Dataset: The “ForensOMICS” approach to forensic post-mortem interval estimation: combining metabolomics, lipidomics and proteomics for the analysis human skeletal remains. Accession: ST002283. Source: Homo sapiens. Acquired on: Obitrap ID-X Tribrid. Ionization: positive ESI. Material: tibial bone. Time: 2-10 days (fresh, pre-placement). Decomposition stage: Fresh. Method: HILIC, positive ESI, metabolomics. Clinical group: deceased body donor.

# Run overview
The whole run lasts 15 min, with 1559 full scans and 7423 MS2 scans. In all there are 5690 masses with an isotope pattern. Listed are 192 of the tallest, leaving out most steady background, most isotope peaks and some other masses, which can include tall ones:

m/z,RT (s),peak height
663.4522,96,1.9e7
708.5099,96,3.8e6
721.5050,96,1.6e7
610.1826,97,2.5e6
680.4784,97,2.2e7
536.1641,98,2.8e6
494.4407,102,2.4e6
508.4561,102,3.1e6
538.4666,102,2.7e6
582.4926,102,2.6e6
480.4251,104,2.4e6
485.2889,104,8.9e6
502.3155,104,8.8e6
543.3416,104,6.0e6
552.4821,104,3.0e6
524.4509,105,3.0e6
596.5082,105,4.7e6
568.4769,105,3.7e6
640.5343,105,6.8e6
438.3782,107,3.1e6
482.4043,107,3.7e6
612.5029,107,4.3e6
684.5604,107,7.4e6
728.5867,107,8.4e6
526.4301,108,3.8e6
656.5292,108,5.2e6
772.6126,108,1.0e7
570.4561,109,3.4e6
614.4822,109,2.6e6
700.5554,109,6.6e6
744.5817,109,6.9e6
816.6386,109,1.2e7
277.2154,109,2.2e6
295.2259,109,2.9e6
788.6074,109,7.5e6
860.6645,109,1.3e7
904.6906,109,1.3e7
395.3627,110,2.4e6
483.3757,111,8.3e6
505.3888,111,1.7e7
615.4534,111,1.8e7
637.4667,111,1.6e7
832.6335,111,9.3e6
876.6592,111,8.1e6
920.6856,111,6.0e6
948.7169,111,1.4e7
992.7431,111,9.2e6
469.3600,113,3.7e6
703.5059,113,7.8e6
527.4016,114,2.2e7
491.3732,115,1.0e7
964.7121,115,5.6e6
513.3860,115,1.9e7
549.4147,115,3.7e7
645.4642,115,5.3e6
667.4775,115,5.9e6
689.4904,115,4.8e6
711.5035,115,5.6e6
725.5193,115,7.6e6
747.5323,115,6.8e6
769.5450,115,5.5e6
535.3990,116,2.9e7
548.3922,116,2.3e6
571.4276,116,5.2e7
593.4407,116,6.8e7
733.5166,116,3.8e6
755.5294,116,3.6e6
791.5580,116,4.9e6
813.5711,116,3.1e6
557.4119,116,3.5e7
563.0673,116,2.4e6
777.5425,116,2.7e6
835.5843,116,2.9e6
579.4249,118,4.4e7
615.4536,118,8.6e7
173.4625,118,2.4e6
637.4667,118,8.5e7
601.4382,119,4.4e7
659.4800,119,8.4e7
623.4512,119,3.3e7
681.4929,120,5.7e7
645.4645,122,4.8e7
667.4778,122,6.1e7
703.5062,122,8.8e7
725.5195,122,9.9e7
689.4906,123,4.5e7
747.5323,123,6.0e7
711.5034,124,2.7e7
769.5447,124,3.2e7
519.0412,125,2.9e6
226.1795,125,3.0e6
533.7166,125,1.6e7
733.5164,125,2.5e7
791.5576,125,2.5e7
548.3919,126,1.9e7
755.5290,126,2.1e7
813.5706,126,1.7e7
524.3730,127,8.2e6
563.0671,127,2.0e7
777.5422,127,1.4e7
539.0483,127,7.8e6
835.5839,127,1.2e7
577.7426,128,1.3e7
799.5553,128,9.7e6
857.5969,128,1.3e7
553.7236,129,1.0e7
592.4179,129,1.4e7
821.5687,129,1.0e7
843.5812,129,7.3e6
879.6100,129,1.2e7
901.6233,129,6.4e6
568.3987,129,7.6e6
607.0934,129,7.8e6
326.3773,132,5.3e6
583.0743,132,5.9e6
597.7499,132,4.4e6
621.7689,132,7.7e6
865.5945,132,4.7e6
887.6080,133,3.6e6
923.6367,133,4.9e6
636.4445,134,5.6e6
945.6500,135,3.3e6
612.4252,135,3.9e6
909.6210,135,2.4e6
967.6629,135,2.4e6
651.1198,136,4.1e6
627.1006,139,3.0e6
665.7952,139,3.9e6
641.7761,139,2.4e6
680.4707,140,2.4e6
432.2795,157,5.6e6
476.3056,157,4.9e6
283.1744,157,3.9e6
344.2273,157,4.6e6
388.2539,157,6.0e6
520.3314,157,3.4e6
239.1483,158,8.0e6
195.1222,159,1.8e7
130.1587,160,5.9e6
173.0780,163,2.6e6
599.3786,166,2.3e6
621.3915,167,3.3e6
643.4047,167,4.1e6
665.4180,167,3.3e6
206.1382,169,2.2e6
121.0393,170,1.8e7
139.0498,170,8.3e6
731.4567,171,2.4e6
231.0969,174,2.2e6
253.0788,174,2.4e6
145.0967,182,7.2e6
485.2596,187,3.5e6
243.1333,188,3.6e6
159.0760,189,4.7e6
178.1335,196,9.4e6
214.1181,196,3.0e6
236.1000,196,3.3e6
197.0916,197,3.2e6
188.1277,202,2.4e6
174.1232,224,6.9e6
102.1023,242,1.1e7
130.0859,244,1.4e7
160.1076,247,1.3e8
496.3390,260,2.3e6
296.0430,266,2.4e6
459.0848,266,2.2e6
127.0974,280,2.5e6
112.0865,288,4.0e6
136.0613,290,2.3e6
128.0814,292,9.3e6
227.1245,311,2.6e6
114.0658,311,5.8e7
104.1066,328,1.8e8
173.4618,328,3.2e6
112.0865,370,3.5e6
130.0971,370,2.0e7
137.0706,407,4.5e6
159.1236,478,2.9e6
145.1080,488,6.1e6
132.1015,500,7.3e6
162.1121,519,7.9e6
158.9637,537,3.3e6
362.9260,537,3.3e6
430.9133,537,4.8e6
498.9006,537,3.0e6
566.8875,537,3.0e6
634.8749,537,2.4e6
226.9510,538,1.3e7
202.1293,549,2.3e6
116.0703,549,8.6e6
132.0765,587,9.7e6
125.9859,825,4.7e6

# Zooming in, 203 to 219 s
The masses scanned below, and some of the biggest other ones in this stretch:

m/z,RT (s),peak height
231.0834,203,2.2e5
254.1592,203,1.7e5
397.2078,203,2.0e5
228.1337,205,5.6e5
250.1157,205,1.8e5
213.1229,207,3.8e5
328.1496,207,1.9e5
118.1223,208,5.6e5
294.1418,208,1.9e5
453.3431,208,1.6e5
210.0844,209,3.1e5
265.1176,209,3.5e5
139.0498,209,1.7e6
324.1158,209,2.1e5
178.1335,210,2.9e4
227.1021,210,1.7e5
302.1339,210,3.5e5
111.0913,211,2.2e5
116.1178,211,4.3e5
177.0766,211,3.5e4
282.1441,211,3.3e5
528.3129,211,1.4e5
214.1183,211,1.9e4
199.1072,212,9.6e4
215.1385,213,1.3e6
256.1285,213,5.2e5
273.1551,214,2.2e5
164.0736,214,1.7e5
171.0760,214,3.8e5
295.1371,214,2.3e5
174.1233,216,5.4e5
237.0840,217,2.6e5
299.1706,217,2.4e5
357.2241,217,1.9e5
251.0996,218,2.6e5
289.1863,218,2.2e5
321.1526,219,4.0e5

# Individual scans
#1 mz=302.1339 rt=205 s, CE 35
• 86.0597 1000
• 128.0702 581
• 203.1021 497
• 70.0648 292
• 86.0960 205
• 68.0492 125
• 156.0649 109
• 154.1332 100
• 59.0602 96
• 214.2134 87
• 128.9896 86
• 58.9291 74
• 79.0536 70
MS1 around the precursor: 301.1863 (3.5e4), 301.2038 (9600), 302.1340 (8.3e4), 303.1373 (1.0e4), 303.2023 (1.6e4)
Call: Ion C12H20N3O6+, likely [M+H]+ of C12H19N3O6; structure open.
Assigned peaks: 203.1021: C8H15N2O4+ loss of C4H5NO2; 156.0649: C7H10NO3+ loss of C5H10N2O3; 154.1332: C8H16N3+ loss of C4H4O6; 128.0702: C6H10NO2+ loss of C6H10N2O4; 86.0960: C5H12N+; 86.0597: C4H8NO+; 79.0536: C6H7+; 70.0648: C4H8N+; 68.0492: C4H6N+; 59.0602: C2H7N2+

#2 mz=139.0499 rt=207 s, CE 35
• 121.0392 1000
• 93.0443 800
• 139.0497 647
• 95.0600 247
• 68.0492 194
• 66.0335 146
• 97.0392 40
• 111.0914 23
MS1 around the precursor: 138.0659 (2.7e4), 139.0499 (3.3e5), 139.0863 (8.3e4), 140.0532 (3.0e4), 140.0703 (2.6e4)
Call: [M+H]+ of Urocanic acid (C6H6N2O2); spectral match. O=C(O)C=Cc1cnc[nH]1 A positional isomer or stereoisomer could give the same spectrum.
Assigned peaks: 139.0497: precursor; 121.0392: C6H5N2O+ loss of H2O; 97.0392: C4H5N2O+ loss of C2H2O; 95.0600: C5H7N2+ loss of CO2; 93.0443: C5H5N2+ loss of CH2O2; 68.0492: C4H6N+ loss of C2HNO2; 66.0335: C4H4N+ loss of C2H3NO2

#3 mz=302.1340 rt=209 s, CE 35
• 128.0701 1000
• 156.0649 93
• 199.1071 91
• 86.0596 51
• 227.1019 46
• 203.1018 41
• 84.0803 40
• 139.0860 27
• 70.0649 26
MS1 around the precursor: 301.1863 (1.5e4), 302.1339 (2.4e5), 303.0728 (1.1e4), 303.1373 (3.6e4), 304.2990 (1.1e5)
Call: Ion C12H20N3O6+, likely [M+H]+ of C12H19N3O6; structure open.
Assigned peaks: 227.1019: C10H15N2O4+ loss of C2H5NO2; 203.1018: C8H15N2O4+ loss of C4H5NO2; 199.1071: C9H15N2O3+ loss of C3H5NO3; 156.0649: C7H10NO3+ loss of C5H10N2O3; 128.0701: C6H10NO2+ loss of C6H10N2O4; 86.0596: C4H8NO+; 84.0803: C5H10N+
Chance of each structure for C12H19N3O6 [M+H]+: COC(=O)N1CCCC1C(=O)NC(C)C(=O)NCC(=O)O (in silico) 21%; something else 79%

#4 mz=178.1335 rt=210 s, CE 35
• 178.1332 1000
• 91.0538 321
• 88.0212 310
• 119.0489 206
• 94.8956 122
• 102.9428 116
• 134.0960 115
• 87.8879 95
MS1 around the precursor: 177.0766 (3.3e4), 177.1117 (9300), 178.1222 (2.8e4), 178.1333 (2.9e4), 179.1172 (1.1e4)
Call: [M+H]+ of C10H15N3; a weak lead is Bethanidine, CN=C(NC)NCc1ccccc1 or something close to it. The spectrum may be mixed.

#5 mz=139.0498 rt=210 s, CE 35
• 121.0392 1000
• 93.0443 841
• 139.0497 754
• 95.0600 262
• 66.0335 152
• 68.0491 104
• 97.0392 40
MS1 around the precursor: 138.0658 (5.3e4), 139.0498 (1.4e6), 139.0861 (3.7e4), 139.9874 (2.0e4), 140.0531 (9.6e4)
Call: Putatively Urocanic acid (C6H6N2O2, [M+H]+): O=C(O)C=Cc1cnc[nH]1.
Assigned peaks: 139.0497: precursor; 121.0392: C6H5N2O+ loss of H2O; 97.0392: C4H5N2O+ loss of C2H2O; 95.0600: C5H7N2+ loss of CO2; 93.0443: C5H5N2+ loss of CH2O2; 68.0491: C4H6N+ loss of C2HNO2; 66.0335: C4H4N+ loss of C2H3NO2

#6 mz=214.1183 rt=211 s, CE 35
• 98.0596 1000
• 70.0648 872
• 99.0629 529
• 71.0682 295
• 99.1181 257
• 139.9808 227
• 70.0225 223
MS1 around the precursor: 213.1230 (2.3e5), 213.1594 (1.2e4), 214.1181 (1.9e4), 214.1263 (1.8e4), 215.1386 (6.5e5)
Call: Tentative composition C9H16N3O3+. Possibly formed in the source. The spectrum may be mixed.
Assigned peaks: 98.0596: C5H8NO+ loss of C4H8N2O2; 70.0648: C4H8N+ loss of C5H8N2O3

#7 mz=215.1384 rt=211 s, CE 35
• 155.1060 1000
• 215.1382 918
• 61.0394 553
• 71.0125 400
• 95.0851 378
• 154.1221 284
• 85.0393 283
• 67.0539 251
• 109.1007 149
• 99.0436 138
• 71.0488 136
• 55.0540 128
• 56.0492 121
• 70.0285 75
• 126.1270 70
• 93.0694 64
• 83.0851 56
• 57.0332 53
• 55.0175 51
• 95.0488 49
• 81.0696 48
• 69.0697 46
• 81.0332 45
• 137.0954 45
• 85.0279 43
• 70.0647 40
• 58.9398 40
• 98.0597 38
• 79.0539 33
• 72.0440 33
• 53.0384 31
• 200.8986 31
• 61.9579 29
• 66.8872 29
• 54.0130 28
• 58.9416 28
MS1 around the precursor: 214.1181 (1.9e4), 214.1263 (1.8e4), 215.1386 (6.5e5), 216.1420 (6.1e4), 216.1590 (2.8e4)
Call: [M+H]+ of C10H18N2O3; best candidate, uncertain: Dethiobiotin, CC1NC(=O)NC1CCCCCC(=O)O.
Assigned peaks: 215.1382: precursor; 155.1060: C9H15O2+ loss of CH4N2O; 154.1221: C9H16NO+ loss of CH3NO2; 137.0954: C9H13O+ loss of CH6N2O2; 126.1270: C8H16N+ loss of C2H3NO3; 109.1007: C8H13+ loss of C2H6N2O3; 99.0436: C5H7O2+ loss of C5H12N2O; 95.0851: C7H11+ loss of C3H8N2O3; 95.0488: C6H7O+ loss of C4H12N2O2; 93.0694: C7H9+ loss of C3H10N2O3; 85.0393: C3H5N2O+ loss of C7H14O2; 85.0279: C4H5O2+ loss of C6H14N2O; 83.0851: C6H11+ loss of C4H8N2O3; 81.0696: C6H9+ loss of C4H10N2O3; 81.0332: C5H5O+ loss of C5H14N2O2; 71.0488: C4H7O+ loss of C6H12N2O2; 71.0125: C3H3O2+ loss of C7H16N2O; 70.0647: C4H8N+ loss of C6H11NO3; 70.0285: C3H4NO+ loss of C7H15NO2; 69.0697: C5H9+ loss of C5H10N2O3; 67.0539: C5H7+ loss of C5H12N2O3; 57.0332: C3H5O+ loss of C7H14N2O2; 56.0492: C3H6N+ loss of C7H13NO3; 55.0540: C4H7+ loss of C6H12N2O3; 55.0175: C3H3O+ loss of C7H16N2O2
Chance of each structure for C10H18N2O3 [M+H]+: Dethiobiotin, CC1NC(=O)NC1CCCCCC(=O)O 58%; something else 42%

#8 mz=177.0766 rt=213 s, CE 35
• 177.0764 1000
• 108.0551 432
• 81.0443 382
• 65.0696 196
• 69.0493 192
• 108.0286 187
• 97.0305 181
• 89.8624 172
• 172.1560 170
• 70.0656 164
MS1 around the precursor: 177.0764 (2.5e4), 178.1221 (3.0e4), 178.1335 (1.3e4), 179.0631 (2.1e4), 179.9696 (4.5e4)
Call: Tentative composition C8H9N4O+.

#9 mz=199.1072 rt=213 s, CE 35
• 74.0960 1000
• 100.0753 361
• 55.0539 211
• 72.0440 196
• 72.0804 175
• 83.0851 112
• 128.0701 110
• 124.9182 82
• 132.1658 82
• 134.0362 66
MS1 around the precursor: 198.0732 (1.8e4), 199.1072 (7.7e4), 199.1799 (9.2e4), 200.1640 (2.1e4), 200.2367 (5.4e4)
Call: Ion C9H15N2O3+, likely [M+H]+ of C9H14N2O3; structure open. The spectrum may be mixed.
Assigned peaks: 128.0701: C6H10NO2+ loss of C3H5NO; 100.0753: C5H10NO+ loss of C4H5NO2; 83.0851: C6H11+ loss of C3H4N2O3; 74.0960: C4H12N+ loss of C5H3NO3; 72.0804: C4H10N+ loss of C5H5NO3; 72.0440: C3H6NO+ loss of C6H9NO2; 55.0539: C4H7+ loss of C5H8N2O3

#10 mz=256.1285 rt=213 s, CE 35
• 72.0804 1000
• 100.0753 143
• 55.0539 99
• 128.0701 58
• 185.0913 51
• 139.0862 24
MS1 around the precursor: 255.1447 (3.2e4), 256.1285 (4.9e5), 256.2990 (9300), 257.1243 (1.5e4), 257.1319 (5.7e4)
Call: Ion formula C11H18N3O4+; adduct and structure open.
Assigned peaks: 185.0913: C8H13N2O3+ loss of C3H5NO; 128.0701: C6H10NO2+ loss of C5H8N2O2; 100.0753: C5H10NO+ loss of C6H8N2O3; 72.0804: C4H10N+ loss of C7H8N2O4; 55.0539: C4H7+

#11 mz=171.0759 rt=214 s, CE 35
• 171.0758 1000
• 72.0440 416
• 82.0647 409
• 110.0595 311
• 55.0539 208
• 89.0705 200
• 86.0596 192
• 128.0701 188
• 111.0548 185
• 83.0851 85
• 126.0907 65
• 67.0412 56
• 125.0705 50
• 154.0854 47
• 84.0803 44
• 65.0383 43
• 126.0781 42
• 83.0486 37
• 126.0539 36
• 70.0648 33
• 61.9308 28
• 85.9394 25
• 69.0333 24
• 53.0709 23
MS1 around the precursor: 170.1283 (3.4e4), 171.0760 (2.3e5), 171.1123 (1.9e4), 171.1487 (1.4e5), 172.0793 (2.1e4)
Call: Ion C7H11N2O3+, likely [M+H]+ of C7H10N2O3; structure open.
Assigned peaks: 171.0758: precursor; 128.0701: C6H10NO2+ loss of HNCO; 126.0539: C6H8NO2+ loss of CH3NO; 125.0705: C6H9N2O+ loss of CH2O2; 111.0548: C5H7N2O+ loss of C2H4O2; 110.0595: C6H8NO+ loss of CH3NO2; 89.0705: C3H9N2O+ loss of C4H2O2; 86.0596: C4H8NO+ loss of C3H3NO2; 84.0803: C5H10N+ loss of C2HNO3; 83.0851: C6H11+ loss of CN2O3; 83.0486: C5H7O+ loss of C2H4N2O2; 82.0647: C5H8N+ loss of C2H3NO3; 72.0440: C3H6NO+ loss of C4H5NO2; 70.0648: C4H8N+ loss of C3H3NO3; 69.0333: C4H5O+ loss of C3H6N2O2; 65.0383: C5H5+ loss of C2H6N2O3; 55.0539: C4H7+ loss of C3H4N2O3
Chance of each structure for C7H10N2O3 [M+H]+: CC1=C(C(=O)O)C(C)NC(=O)N1 49%; 5-cyclopropyl-2-oxoimidazolidine-4-carboxylic acid, O=C1NC(C(=O)O)C(C2CC2)N1 4%; something else 47%

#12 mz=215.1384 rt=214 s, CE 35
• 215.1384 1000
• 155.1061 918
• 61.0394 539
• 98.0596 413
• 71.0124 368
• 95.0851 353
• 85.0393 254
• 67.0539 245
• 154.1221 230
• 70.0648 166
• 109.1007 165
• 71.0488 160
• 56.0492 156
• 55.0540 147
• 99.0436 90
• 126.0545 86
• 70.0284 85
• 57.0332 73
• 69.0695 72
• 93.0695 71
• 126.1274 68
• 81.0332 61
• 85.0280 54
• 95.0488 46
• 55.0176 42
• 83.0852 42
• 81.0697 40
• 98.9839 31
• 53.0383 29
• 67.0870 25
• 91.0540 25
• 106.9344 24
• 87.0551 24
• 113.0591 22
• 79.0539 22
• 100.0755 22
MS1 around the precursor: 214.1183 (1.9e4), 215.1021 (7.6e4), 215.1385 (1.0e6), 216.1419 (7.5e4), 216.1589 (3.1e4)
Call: [M+H]+ of C10H18N2O3; best candidate, uncertain: Dethiobiotin, CC1NC(=O)NC1CCCCCC(=O)O.
Assigned peaks: 215.1384: precursor; 155.1061: C9H15O2+ loss of CH4N2O; 154.1221: C9H16NO+ loss of CH3NO2; 126.1274: C8H16N+ loss of C2H3NO3; 126.0545: C6H8NO2+ loss of C4H11NO; 109.1007: C8H13+ loss of C2H6N2O3; 99.0436: C5H7O2+ loss of C5H12N2O; 98.0596: C5H8NO+ loss of C5H11NO2; 95.0851: C7H11+ loss of C3H8N2O3; 95.0488: C6H7O+ loss of C4H12N2O2; 93.0695: C7H9+ loss of C3H10N2O3; 85.0393: C3H5N2O+ loss of C7H14O2; 85.0280: C4H5O2+ loss of C6H14N2O; 83.0852: C6H11+ loss of C4H8N2O3; 81.0697: C6H9+ loss of C4H10N2O3; 81.0332: C5H5O+ loss of C5H14N2O2; 71.0488: C4H7O+ loss of C6H12N2O2; 71.0124: C3H3O2+ loss of C7H16N2O; 70.0648: C4H8N+ loss of C6H11NO3; 70.0284: C3H4NO+ loss of C7H15NO2; 69.0695: C5H9+ loss of C5H10N2O3; 67.0539: C5H7+ loss of C5H12N2O3; 57.0332: C3H5O+ loss of C7H14N2O2; 56.0492: C3H6N+ loss of C7H13NO3; 55.0540: C4H7+ loss of C6H12N2O3; 55.0176: C3H3O+ loss of C7H16N2O2
Chance of each structure for C10H18N2O3 [M+H]+: Dethiobiotin, CC1NC(=O)NC1CCCCCC(=O)O 58%; something else 42%

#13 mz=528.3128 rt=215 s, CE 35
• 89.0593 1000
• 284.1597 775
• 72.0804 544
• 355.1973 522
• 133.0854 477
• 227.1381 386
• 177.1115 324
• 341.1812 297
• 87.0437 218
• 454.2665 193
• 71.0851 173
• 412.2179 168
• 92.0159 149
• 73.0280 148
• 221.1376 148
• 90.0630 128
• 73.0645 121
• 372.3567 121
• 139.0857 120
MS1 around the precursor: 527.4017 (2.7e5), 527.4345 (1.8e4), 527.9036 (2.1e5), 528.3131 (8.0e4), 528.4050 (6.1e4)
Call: Formula: undetermined. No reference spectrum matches. The spectrum may be mixed.

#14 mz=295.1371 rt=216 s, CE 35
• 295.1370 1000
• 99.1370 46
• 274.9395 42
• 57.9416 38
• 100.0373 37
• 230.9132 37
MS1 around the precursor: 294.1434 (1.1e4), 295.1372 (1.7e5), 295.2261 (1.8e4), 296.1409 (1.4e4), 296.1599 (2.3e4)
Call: Ion formula C11H20N4NaO4+; adduct and structure open. Another ion of the same compound would help confirm this.

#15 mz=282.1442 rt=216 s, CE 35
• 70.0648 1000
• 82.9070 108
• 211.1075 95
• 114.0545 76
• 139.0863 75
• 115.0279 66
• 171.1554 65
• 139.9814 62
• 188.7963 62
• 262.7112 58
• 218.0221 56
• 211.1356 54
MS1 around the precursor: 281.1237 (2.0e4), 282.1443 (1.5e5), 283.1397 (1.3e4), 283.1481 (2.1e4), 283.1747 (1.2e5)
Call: Tentative composition C13H20N3O4+.
Assigned peaks: 211.1075: C10H15N2O3+ loss of C3H5NO; 139.0863: C7H11N2O+ loss of C6H9NO3; 114.0545: C5H8NO2+ loss of C8H12N2O2; 70.0648: C4H8N+

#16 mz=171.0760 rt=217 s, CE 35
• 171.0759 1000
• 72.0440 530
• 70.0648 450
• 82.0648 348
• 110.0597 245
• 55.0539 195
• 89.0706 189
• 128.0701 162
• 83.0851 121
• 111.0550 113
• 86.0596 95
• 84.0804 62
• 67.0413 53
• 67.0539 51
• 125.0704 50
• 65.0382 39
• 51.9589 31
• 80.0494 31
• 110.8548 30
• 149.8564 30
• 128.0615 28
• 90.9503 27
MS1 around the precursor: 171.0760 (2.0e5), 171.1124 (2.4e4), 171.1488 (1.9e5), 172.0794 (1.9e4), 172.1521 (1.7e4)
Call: Ion C7H11N2O3+, likely [M+H]+ of C7H10N2O3; structure open. The spectrum may be mixed.
Assigned peaks: 171.0759: precursor; 128.0701: C6H10NO2+ loss of HNCO; 125.0704: C6H9N2O+ loss of CH2O2; 111.0550: C5H7N2O+ loss of C2H4O2; 110.0597: C6H8NO+ loss of CH3NO2; 89.0706: C3H9N2O+ loss of C4H2O2; 86.0596: C4H8NO+ loss of C3H3NO2; 84.0804: C5H10N+ loss of C2HNO3; 83.0851: C6H11+ loss of CN2O3; 82.0648: C5H8N+ loss of C2H3NO3; 80.0494: C5H6N+ loss of C2H5NO3; 72.0440: C3H6NO+ loss of C4H5NO2; 70.0648: C4H8N+ loss of C3H3NO3; 67.0539: C5H7+ loss of C2H4N2O3; 65.0382: C5H5+ loss of C2H6N2O3; 55.0539: C4H7+ loss of C3H4N2O3
Chance of each structure for C7H10N2O3 [M+H]+: CC1=C(C(=O)O)C(C)NC(=O)N1 49%; 5-cyclopropyl-2-oxoimidazolidine-4-carboxylic acid, O=C1NC(C(=O)O)C(C2CC2)N1 4%; something else 47%

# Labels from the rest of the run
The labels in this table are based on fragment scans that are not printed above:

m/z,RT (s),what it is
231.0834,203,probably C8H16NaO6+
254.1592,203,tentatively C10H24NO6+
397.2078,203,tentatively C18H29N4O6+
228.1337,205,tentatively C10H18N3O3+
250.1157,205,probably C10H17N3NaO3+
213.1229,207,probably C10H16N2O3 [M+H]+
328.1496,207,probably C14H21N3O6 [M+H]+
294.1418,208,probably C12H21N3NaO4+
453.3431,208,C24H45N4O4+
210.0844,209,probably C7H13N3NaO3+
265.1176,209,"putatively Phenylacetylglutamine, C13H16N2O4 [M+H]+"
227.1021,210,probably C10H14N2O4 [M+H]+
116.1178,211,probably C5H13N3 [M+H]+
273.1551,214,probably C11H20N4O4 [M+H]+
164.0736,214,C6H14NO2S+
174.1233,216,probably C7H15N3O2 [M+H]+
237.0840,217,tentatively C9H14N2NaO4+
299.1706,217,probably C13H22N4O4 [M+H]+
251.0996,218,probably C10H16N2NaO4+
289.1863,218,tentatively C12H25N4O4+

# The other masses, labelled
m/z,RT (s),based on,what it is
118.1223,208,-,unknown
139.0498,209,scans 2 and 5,"putatively Urocanic acid, C6H6N2O2 [M+H]+"
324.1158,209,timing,probably [M+Na]+ of the molecule that gives 302.1339 (C12H19N3O6)
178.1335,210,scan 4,"tentatively Bethanidine or an isomer, C10H15N3 [M+H]+ (the spectrum may be mixed)"
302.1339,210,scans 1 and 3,probably C12H19N3O6 [M+H]+
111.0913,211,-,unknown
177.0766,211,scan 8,tentatively C8H9N4O+
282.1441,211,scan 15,tentatively C13H20N3O4+
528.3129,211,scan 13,unknown
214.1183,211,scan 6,tentatively C9H16N3O3+ (the spectrum may be mixed)
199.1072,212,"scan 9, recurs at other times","probably C9H14N2O3 [M+H]+ (the spectrum may be mixed) (perhaps background, or a peak's tail)"
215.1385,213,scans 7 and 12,"tentatively Dethiobiotin, C10H18N2O3 [M+H]+"
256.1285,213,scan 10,C11H18N3O4+
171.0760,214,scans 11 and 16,probably C7H10N2O3 [M+H]+
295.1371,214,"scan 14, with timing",probably [M+Na]+ of the molecule that gives 273.1551 (C11H20N4O4)
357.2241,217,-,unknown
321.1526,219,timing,probably [M+Na]+ of the molecule that gives 299.1706 (C13H22N4O4)

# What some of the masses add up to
- At 210 s, 2 masses probably come from one molecule, C12H19N3O6: 302.1339 [M+H]+ and 324.1158 [M+Na]+.
- At 214 s, 2 masses probably come from one molecule, C11H20N4O4: 273.1551 [M+H]+ and 295.1371 [M+Na]+.
- At 217 s, 2 masses probably come from one molecule, C13H22N4O4: 299.1706 [M+H]+ and 321.1526 [M+Na]+.